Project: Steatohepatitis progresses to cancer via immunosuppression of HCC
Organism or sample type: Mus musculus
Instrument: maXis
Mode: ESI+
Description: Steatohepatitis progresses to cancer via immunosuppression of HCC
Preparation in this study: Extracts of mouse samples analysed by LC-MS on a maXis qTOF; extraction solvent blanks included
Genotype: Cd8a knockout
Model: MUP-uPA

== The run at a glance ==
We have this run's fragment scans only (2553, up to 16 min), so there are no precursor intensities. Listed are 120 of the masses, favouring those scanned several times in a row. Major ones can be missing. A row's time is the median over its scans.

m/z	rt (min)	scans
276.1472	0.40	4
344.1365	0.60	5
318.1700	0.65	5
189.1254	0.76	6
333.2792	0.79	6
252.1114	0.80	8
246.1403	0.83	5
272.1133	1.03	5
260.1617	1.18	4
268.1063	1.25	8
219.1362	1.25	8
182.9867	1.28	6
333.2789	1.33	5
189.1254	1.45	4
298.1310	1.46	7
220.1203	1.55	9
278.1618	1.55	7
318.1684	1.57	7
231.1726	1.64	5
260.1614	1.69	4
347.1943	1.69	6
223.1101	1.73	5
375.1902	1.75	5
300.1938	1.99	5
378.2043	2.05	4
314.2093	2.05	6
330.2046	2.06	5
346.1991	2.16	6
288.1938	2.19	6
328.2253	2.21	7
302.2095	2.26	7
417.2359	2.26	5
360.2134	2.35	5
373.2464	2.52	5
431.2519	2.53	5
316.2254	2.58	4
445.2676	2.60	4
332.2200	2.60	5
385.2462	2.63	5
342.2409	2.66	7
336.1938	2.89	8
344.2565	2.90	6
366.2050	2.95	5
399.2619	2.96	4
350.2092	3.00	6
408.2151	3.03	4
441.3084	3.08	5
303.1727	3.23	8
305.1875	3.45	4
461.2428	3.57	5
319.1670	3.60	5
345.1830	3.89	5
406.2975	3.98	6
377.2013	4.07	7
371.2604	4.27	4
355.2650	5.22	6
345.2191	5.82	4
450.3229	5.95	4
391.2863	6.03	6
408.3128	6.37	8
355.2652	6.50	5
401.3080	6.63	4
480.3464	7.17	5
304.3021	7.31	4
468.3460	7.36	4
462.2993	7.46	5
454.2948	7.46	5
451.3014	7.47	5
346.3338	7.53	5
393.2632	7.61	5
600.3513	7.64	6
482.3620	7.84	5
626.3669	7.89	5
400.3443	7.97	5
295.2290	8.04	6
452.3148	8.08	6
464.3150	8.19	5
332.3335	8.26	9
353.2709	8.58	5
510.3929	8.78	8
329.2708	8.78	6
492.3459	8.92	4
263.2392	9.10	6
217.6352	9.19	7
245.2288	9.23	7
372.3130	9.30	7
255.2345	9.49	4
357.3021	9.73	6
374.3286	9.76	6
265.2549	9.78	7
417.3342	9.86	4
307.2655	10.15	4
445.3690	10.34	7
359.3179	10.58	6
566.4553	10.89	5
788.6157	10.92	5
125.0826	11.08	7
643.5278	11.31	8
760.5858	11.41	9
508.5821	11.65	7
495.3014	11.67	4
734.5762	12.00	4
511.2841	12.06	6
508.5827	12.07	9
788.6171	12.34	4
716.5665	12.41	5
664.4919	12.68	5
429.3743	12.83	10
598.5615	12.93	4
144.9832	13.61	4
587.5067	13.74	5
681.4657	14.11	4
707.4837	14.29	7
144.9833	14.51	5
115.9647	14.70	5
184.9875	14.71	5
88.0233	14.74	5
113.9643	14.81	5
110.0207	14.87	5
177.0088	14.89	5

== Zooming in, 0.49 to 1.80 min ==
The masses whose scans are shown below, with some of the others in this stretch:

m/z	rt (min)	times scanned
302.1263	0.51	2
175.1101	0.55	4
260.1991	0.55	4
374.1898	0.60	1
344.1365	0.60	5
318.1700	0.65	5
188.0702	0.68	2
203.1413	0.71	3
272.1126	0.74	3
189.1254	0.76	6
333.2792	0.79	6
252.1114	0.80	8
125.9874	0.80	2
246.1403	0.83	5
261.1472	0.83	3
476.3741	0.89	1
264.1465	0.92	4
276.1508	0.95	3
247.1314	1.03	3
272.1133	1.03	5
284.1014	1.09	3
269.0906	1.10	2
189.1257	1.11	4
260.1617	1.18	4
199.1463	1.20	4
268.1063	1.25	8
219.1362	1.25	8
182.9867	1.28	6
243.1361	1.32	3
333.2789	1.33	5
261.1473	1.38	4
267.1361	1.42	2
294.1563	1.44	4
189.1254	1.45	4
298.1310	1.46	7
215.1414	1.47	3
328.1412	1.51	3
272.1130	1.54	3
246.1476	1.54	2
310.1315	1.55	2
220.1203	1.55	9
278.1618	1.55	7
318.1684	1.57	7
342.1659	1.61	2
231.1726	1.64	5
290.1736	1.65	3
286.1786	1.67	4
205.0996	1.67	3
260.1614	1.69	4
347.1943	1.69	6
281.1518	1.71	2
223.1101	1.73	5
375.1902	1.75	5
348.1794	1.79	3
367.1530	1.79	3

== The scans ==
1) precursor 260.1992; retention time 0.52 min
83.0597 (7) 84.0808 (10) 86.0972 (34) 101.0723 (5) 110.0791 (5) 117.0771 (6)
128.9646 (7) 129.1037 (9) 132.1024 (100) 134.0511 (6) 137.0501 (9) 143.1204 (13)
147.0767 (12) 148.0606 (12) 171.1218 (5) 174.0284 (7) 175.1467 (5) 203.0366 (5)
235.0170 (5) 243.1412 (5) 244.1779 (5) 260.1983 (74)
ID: Tentatively Lysyl-Isoleucine, CCC(C)C(NC(=O)C(N)CCCCN)C(=O)O or a related isomer (C12H25N3O3, [M+H]+). This scan alone may not settle the call.
Peak formulas, by exact mass:
  260.1983 C12H26N3O3+ precursor
  175.1467 C8H19N2O2+
  147.0767 C5H11N2O3+
  143.1204 C7H15N2O+
  132.1024 C6H14NO2+
  129.1037 C6H13N2O+
  101.0723 C4H9N2O+
  86.0972 C5H12N+
  84.0808 C5H10N+
  83.0597 C4H7N2+

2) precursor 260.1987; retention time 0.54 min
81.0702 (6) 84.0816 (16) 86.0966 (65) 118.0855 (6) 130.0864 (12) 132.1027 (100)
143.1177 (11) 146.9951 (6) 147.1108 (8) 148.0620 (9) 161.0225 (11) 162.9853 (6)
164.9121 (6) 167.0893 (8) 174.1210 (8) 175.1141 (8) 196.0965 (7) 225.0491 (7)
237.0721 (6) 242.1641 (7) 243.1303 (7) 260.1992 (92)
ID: Ion formula probably C12H26N3O3+.
Peak formulas, by exact mass:
  260.1992 C12H26N3O3+ precursor
  143.1177 C7H15N2O+
  132.1027 C6H14NO2+
  130.0864 C6H12NO2+
  118.0855 C5H12NO2+
  86.0966 C5H12N+
  84.0816 C5H10N+
  81.0702 C6H9+

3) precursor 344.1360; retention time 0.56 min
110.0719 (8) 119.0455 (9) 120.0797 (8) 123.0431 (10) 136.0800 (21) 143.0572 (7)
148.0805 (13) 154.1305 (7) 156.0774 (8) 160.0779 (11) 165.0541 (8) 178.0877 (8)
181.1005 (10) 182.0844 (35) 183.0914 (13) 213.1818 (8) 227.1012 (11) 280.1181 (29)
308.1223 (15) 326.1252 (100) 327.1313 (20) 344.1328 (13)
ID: Likely formula C15H21NO8 ([M+H]+, ion C15H22NO8+). This scan alone may not settle the call.
Peak formulas, by exact mass:
  344.1328 C15H22NO8+ precursor
  326.1252 C15H20NO7+
  280.1181 C14H18NO5+
  181.1005 C14H13+
  178.0877 C10H12NO2+
  165.0541 C9H9O3+
  160.0779 C10H10NO+
  123.0431 C7H7O2+
  120.0797 C8H10N+
Chance of each structure for C15H21NO8 [M+H]+:
  N-(1-deoxy-fructopyranos-1-yl)-tyrosine betaine, O=C(O)C(Cc1ccc(O)cc1)NCC1(O)OCC(O)C(O)C1O, p=23%
  N-Fructosyl tyrosine, O=C(O)C(Cc1ccc(O)cc1)NCC1(O)OC(CO)C(O)C1O, p=15%
  none of these, p=62%

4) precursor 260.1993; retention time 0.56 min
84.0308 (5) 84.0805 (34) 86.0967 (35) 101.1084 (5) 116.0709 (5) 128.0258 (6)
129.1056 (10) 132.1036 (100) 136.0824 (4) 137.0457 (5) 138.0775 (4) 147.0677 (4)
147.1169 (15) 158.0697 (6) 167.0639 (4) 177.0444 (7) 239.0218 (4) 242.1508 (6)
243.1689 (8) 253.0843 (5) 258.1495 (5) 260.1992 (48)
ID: Tentatively Lysyl-Isoleucine, CCC(C)C(NC(=O)C(N)CCCCN)C(=O)O or a related isomer (C12H25N3O3, [M+H]+). Class: Carboxylic acids and derivatives. This scan alone may not settle the call.
Peak formulas, by exact mass:
  260.1992 C12H26N3O3+ precursor
  243.1689 C12H23N2O3+
  147.1169 C11H15+
  132.1036 C6H14NO2+
  116.0709 C5H10NO2+
  101.1084 C5H13N2+
  86.0967 C5H12N+
  84.0805 C5H10N+

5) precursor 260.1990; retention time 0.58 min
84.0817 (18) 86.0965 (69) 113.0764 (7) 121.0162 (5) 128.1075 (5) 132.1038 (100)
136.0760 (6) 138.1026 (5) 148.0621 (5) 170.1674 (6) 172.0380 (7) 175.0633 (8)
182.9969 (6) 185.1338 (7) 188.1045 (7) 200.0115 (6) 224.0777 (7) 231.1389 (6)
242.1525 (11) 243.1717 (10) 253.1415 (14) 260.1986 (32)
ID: Tentatively Lysyl-Isoleucine, CCC(C)C(NC(=O)C(N)CCCCN)C(=O)O or a related isomer (C12H25N3O3, [M+H]+). This scan alone may not settle the call.
Peak formulas, by exact mass:
  260.1986 C12H26N3O3+ precursor
  243.1717 C12H23N2O3+
  188.1045 C7H14N3O3+
  138.1026 C7H12N3+
  136.0760 C8H10NO+
  132.1038 C6H14NO2+
  128.1075 C7H14NO+
  86.0965 C5H12N+
  84.0817 C5H10N+

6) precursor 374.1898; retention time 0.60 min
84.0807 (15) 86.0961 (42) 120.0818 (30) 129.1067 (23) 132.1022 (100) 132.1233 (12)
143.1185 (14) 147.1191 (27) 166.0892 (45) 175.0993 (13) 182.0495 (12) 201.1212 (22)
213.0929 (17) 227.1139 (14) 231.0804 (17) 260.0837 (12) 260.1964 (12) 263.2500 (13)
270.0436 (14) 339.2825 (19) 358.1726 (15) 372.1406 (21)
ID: By mass alone: 86.0961 C5H12N+, 84.0807 C5H10N+. No confident formula. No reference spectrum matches.

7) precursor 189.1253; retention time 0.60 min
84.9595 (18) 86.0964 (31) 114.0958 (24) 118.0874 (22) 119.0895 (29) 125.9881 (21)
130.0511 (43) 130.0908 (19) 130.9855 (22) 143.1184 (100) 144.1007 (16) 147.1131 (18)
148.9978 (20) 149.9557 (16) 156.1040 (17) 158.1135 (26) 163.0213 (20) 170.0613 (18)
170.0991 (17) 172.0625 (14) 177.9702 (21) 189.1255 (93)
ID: Likely formula C8H16N2O3 ([M+H]+, ion C8H17N2O3+).

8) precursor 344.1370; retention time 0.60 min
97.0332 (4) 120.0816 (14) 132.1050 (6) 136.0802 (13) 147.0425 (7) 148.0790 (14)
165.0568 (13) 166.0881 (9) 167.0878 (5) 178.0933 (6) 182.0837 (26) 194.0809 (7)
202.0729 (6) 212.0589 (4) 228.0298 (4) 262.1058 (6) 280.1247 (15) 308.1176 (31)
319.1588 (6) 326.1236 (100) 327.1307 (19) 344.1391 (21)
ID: Tentatively N-(1-deoxy-fructopyranos-1-yl)-tyrosine betaine, O=C(O)C(Cc1ccc(O)cc1)NCC1(O)OCC(O)C(O)C1O or a related isomer (C15H21NO8, [M+H]+).
Peak formulas, by exact mass:
  344.1391 C15H22NO8+ precursor
  326.1236 C15H20NO7+
  308.1176 C15H18NO6+
  212.0589 C9H10NO5+
  202.0729 C8H12NO5+
  194.0809 C10H12NO3+
  182.0837 C9H12NO3+
  167.0878 C13H11+
  166.0881 C9H12NO2+
  165.0568 C9H9O3+
  120.0816 C8H10N+
Chance of each structure for C15H21NO8 [M+H]+:
  N-(1-deoxy-fructopyranos-1-yl)-tyrosine betaine, O=C(O)C(Cc1ccc(O)cc1)NCC1(O)OCC(O)C(O)C1O, p=25%
  N-Fructosyl tyrosine, O=C(O)C(Cc1ccc(O)cc1)NCC1(O)OC(CO)C(O)C1O, p=17%
  none of these, p=58%

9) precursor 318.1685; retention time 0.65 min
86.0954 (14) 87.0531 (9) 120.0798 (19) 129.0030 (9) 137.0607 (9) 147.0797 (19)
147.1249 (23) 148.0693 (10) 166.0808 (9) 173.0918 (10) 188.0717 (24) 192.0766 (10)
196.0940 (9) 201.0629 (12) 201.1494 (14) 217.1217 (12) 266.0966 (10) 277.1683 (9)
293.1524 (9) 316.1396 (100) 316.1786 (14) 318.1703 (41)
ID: By mass alone: 147.1249 C5H15N4O+, 86.0954 C5H12N+. No confident formula. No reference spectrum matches.

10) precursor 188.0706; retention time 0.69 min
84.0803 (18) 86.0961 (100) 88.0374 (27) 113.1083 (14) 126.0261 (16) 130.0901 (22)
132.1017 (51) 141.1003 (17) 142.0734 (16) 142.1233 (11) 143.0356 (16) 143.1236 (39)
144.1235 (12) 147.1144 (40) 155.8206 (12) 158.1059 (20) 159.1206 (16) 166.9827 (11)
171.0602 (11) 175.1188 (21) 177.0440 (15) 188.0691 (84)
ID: By mass alone: 113.1083 C6H13N2+. No confident formula. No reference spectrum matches.

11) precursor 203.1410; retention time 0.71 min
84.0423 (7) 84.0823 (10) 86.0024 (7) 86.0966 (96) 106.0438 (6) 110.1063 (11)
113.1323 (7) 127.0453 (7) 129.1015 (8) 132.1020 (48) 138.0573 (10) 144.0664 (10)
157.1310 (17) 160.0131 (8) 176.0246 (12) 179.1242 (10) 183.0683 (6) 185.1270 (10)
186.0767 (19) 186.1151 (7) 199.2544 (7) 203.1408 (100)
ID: Likely formula C9H18N2O3 ([M+H]+, ion C9H19N2O3+). Class: Carboxylic acids and derivatives.
Peak formulas, by exact mass:
  203.1408 C9H19N2O3+ precursor
  186.1151 C9H16NO3+
  144.0664 C6H10NO3+
  132.1020 C6H14NO2+
  129.1015 C6H13N2O+
  113.1323 C8H17+
  86.0966 C5H12N+
  84.0823 C5H10N+
Chance of each structure for C9H18N2O3 [M+H]+:
  Ala-Ile, CCC(C)C(NC(=O)C(C)N)C(=O)O, p=14%
  2-(3-aminopropanoylamino)-3-methylpentanoic acid, CCC(C)C(NC(=O)CCN)C(=O)O, p=11%
  Ala-Leu, CC(C)CC(NC(=O)C(C)N)C(=O)O, p=10%
  none of these, p=65%

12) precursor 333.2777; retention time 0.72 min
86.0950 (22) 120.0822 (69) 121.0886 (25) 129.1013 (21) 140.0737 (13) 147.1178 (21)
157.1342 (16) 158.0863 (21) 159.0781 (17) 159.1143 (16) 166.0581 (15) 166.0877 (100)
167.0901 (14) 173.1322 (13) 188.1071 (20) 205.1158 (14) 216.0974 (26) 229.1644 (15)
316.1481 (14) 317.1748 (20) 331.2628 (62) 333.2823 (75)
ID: By mass alone: 86.0950 C5H12N+. Tentative formulas, best first: C17H37N2O4+ 0.13. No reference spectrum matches.

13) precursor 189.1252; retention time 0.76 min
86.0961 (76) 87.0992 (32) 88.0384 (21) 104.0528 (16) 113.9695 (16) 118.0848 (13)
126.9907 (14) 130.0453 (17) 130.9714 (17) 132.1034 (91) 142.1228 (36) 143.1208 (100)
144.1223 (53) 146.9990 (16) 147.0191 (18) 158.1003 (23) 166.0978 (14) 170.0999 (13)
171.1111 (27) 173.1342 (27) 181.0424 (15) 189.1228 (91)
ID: Likely formula C8H16N2O3 ([M+H]+, ion C8H17N2O3+).

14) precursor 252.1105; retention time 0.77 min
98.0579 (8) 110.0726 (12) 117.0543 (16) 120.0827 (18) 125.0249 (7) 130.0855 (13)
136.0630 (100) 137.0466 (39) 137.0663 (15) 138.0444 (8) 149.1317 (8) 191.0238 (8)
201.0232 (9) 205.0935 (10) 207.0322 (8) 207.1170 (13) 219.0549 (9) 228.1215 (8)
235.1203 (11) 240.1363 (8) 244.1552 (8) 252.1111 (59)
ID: Likely formula C10H13N5O3 ([M+H]+, ion C10H14N5O3+).
Peak formulas, by exact mass:
  252.1111 C10H14N5O3+ precursor
  137.0466 C5H5N4O+
  136.0630 C5H6N5+
  125.0249 C6H5O3+
  120.0827 C8H10N+
  117.0543 C5H9O3+
  110.0726 C5H8N3+
Chance of each structure for C10H13N5O3 [M+H]+:
  cordycepin, Nc1ncnc2c1ncn2C1OC(CO)CC1O, p=10%
  none of these, p=90%

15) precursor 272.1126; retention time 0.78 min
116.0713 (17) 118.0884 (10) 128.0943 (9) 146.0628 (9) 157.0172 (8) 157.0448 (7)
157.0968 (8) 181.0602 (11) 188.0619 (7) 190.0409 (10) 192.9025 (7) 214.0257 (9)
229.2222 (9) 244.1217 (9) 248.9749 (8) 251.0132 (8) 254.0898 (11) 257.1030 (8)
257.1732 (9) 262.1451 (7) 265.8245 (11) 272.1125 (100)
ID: Composition C10H19NNaO6+; not identified further. This ion alone may not settle the call.

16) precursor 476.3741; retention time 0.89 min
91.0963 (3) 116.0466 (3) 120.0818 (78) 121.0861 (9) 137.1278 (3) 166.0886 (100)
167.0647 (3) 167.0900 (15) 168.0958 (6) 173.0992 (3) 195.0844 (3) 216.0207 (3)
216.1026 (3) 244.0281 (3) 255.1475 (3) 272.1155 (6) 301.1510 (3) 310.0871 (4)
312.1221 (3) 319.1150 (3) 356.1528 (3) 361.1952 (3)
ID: Composition C29H50NO4+; not identified further.
Peak formulas, by exact mass:
  166.0886 C9H12NO2+
  120.0818 C8H10N+

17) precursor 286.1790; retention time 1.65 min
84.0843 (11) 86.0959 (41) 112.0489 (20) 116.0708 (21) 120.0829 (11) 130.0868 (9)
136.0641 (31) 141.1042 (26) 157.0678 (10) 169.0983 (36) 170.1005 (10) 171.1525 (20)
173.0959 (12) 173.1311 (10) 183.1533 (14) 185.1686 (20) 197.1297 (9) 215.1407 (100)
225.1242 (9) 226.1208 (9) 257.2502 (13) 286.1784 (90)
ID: Likely formula C13H23N3O4 ([M+H]+, ion C13H24N3O4+).
Peak formulas, by exact mass:
  286.1784 C13H24N3O4+ precursor
  226.1208 C10H16N3O3+
  225.1242 C11H17N2O3+
  215.1407 C10H19N2O3+
  197.1297 C10H17N2O2+
  173.1311 C8H17N2O2+
  173.0959 C12H13O+
  169.0983 C8H13N2O2+
  141.1042 C7H13N2O+
  130.0868 C6H12NO2+
  120.0829 C8H10N+
  116.0708 C5H10NO2+
  86.0959 C5H12N+
Chance of each structure for C13H23N3O4 [M+H]+:
  Ala-Pro-Val, CC(N)C(=O)N1CCCC1C(=O)NC(C(=O)O)C(C)C, p=24%
  none of these, p=76%

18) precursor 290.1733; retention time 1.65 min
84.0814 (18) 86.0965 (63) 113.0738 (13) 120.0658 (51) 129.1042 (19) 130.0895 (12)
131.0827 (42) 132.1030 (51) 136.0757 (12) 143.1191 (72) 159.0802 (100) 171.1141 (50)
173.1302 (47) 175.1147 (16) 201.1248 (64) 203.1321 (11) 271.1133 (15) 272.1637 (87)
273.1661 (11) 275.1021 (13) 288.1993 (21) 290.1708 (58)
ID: Likely formula C12H23N3O5 ([M+H]+, ion C12H24N3O5+).
Peak formulas, by exact mass:
  290.1708 C12H24N3O5+ precursor
  272.1637 C12H22N3O4+
  201.1248 C9H17N2O3+
  173.1302 C8H17N2O2+
  171.1141 C8H15N2O2+
  159.0802 C11H11O+
  143.1191 C7H15N2O+
  136.0757 C8H10NO+
  132.1030 C6H14NO2+
  131.0827 C5H11N2O2+
  129.1042 C6H13N2O+
  120.0658 C4H10NO3+
  86.0965 C5H12N+
  84.0814 C5H10N+

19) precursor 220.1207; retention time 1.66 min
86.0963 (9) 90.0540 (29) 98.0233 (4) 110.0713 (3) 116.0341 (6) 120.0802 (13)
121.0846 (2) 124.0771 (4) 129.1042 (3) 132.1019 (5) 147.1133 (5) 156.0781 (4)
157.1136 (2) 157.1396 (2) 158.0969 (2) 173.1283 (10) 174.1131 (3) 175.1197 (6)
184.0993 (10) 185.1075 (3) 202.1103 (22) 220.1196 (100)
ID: Likely formula C9H17NO5 ([M+H]+, ion C9H18NO5+).
Peak formulas, by exact mass:
  220.1196 C9H18NO5+ precursor
  202.1103 C9H16NO4+
  184.0993 C9H14NO3+
  174.1131 C8H16NO3+
  132.1019 C6H14NO2+
  124.0771 C7H10NO+
  120.0802 C8H10N+
  116.0341 C4H6NO3+
  98.0233 C4H4NO2+
  90.0540 C3H8NO2+
  86.0963 C5H12N+
Chance of each structure for C9H17NO5 [M+H]+:
  pantothenic acid, CC(C)(CO)C(O)C(=O)NCCC(=O)O, p=20%
  none of these, p=80%

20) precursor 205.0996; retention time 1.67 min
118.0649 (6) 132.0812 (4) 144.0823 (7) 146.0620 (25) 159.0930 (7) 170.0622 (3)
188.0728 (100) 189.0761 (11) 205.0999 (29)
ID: Likely Tryptophan, NC(Cc1c[nH]c2ccccc12)C(=O)O (C11H12N2O2, [M+H]+).
Peak formulas, by exact mass:
  205.0999 C11H13N2O2+ precursor
  188.0728 C11H10NO2+
  159.0930 C10H11N2+ tryptophan immonium
  146.0620 C9H8NO+
  144.0823 C10H10N+
  118.0649 C8H8N+
Chance of each structure for C11H12N2O2 [M+H]+:
  Tryptophan, NC(Cc1c[nH]c2ccccc12)C(=O)O, p=84%
  none of these, p=16%

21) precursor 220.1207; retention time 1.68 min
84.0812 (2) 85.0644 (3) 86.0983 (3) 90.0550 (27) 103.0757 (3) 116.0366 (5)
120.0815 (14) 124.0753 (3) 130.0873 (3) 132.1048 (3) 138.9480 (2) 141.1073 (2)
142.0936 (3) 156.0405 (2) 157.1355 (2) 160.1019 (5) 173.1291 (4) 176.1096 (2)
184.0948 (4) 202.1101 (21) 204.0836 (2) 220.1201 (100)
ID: Tentatively pantothenic acid, CC(C)(CO)C(O)C(=O)NCCC(=O)O (C9H17NO5, [M+H]+).
Peak formulas, by exact mass:
  220.1201 C9H18NO5+ precursor
  202.1101 C9H16NO4+
  130.0873 C6H12NO2+
  124.0753 C7H10NO+
  120.0815 C8H10N+
  116.0366 C4H6NO3+
  103.0757 C5H11O2+
  90.0550 C3H8NO2+
  86.0983 C5H12N+
  85.0644 C5H9O+
  84.0812 C5H10N+
Chance of each structure for C9H17NO5 [M+H]+:
  pantothenic acid, CC(C)(CO)C(O)C(=O)NCCC(=O)O, p=56%
  none of these, p=44%

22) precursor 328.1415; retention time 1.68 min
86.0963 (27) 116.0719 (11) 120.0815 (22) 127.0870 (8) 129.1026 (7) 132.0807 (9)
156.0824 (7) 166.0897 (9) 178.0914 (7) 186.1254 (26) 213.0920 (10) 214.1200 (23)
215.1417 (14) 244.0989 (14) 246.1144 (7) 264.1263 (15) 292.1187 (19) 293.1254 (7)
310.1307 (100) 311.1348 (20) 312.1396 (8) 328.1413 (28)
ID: Ion formula probably C15H22NO7+.
Peak formulas, by exact mass:
  328.1413 C15H22NO7+ precursor
  310.1307 C15H20NO6+
  292.1187 C15H18NO5+
  264.1263 C14H18NO4+
  246.1144 C14H16NO3+
  244.0989 C14H14NO3+
  213.0920 C14H13O2+
  156.0824 C11H10N+
  132.0807 C9H10N+
  120.0815 C8H10N+
  116.0719 C5H10NO2+
  86.0963 C5H12N+

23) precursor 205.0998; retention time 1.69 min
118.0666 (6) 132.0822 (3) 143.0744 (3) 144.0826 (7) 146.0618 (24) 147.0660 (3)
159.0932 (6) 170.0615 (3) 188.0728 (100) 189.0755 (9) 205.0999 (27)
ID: Likely Tryptophan, NC(Cc1c[nH]c2ccccc12)C(=O)O (C11H12N2O2, [M+H]+).
Peak formulas, by exact mass:
  205.0999 C11H13N2O2+ precursor
  188.0728 C11H10NO2+
  159.0932 C10H11N2+ tryptophan immonium
  146.0618 C9H8NO+
  144.0826 C10H10N+
  118.0666 C8H8N+
Chance of each structure for C11H12N2O2 [M+H]+:
  Tryptophan, NC(Cc1c[nH]c2ccccc12)C(=O)O, p=84%
  none of these, p=16%

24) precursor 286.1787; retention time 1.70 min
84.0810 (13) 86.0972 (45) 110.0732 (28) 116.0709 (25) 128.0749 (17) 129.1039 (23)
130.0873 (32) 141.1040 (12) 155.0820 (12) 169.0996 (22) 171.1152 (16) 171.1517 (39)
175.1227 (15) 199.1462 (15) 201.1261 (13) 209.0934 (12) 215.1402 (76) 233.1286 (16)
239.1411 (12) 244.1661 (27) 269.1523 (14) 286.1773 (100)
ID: Ion formula probably C13H24N3O4+. This scan alone may not settle the call.
Peak formulas, by exact mass:
  286.1773 C13H24N3O4+ precursor
  269.1523 C13H21N2O4+
  244.1661 C11H22N3O3+
  239.1411 C12H19N2O3+
  233.1286 C13H17N2O2+
  215.1402 C10H19N2O3+
  209.0934 C10H13N2O3+
  201.1261 C9H17N2O3+
  199.1462 C10H19N2O2+
  175.1227 C11H15N2+
  171.1517 C9H19N2O+
  171.1152 C8H15N2O2+
  169.0996 C8H13N2O2+
  155.0820 C7H11N2O2+
  141.1040 C7H13N2O+
  130.0873 C6H12NO2+
  129.1039 C6H13N2O+
  116.0709 C5H10NO2+
  86.0972 C5H12N+
  84.0810 C5H10N+
Chance of each structure for C13H23N3O4 [M+H]+:
  CC(C)CC(N)C(=O)NCC(=O)N1CCCC1C(=O)O, p=16%
  Ile-Gly-Pro, CCC(C)C(N)C(=O)NCC(=O)N1CCCC1C(=O)O, p=10%
  Gly-Leu-Pro, CC(C)CC(NC(=O)CN)C(=O)N1CCCC1C(=O)O, p=5%
  Gly-Ile-Pro, CCC(C)C(NC(=O)CN)C(=O)N1CCCC1C(=O)O, p=3%
  none of these, p=66%

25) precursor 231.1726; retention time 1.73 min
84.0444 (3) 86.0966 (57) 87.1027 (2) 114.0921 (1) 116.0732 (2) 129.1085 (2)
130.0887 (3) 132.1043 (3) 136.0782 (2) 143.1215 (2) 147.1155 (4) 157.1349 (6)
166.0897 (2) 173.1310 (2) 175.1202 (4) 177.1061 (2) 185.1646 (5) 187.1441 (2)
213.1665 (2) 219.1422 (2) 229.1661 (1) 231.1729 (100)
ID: Likely formula C11H22N2O3 ([M+H]+, ion C11H23N2O3+). Class: Carboxylic acids and derivatives.
Peak formulas, by exact mass:
  231.1729 C11H23N2O3+ precursor
  187.1441 C9H19N2O2+
  185.1646 C10H21N2O+
  173.1310 C8H17N2O2+
  157.1349 C8H17N2O+
  132.1043 C6H14NO2+
  130.0887 C6H12NO2+
  86.0966 C5H12N+
  84.0444 C4H6NO+
Chance of each structure for C11H22N2O3 [M+H]+:
  CCCCNCC(=O)NC(C(=O)O)C(C)C, p=6%
  Leucylvaline, CC(C)CC(N)C(=O)NC(C(=O)O)C(C)C, p=4%
  none of these, p=90%

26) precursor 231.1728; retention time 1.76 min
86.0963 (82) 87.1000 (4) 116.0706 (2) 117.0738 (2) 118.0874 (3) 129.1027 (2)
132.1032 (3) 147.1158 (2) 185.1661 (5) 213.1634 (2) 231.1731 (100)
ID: Likely formula C11H22N2O3 ([M+H]+, ion C11H23N2O3+).
Peak formulas, by exact mass:
  231.1731 C11H23N2O3+ precursor
  185.1661 C10H21N2O+
  86.0963 C5H12N+

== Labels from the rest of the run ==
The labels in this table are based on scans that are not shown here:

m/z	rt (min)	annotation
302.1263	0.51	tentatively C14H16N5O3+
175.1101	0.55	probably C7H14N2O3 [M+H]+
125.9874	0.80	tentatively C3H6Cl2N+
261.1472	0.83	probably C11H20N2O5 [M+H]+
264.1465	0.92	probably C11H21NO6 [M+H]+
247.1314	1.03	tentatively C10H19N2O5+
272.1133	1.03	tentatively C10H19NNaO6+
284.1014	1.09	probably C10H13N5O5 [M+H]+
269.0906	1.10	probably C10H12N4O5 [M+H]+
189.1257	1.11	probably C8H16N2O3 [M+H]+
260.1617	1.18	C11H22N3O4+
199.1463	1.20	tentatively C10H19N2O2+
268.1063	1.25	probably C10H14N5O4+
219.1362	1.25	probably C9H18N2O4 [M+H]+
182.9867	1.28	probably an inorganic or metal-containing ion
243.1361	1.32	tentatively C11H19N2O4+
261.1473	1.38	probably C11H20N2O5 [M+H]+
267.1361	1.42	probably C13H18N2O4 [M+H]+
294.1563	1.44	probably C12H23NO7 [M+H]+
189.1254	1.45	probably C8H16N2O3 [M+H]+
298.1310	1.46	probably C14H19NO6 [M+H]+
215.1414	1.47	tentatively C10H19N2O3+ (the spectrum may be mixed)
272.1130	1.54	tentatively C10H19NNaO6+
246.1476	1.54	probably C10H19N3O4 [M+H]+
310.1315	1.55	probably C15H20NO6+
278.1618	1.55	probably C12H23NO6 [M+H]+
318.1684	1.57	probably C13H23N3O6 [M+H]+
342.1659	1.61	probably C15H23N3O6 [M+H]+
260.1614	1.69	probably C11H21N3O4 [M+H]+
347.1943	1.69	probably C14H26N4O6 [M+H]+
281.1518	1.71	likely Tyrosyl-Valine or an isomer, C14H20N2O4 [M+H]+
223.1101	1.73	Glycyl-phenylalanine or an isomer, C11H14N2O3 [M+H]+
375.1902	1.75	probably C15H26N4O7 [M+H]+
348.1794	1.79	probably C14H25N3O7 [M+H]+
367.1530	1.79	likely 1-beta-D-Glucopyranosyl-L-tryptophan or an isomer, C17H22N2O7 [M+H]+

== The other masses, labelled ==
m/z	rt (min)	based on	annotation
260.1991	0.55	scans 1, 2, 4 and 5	tentatively Lysyl-Isoleucine or an isomer, C12H25N3O3 [M+H]+
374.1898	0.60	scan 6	no label
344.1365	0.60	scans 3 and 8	tentatively N-(1-deoxy-fructopyranos-1-yl)-tyrosine betaine or an isomer, C15H21NO8 [M+H]+
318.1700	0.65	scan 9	no label
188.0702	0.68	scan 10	no label
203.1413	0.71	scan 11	probably C9H18N2O3 [M+H]+
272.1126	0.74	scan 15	probably C10H19NNaO6+
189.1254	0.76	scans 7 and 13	probably C8H16N2O3 [M+H]+
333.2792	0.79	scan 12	no label
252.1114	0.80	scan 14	probably C10H13N5O3 [M+H]+
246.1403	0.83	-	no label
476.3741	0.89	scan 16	C29H50NO4+
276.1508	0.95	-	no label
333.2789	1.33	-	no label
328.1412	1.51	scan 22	tentatively C15H22NO7+
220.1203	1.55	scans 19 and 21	tentatively pantothenic acid, C9H17NO5 [M+H]+
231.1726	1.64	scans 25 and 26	probably C11H22N2O3 [M+H]+
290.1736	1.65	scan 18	probably C12H23N3O5 [M+H]+
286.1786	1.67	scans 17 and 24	probably C13H23N3O4 [M+H]+
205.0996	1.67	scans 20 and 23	likely Tryptophan, C11H12N2O2 [M+H]+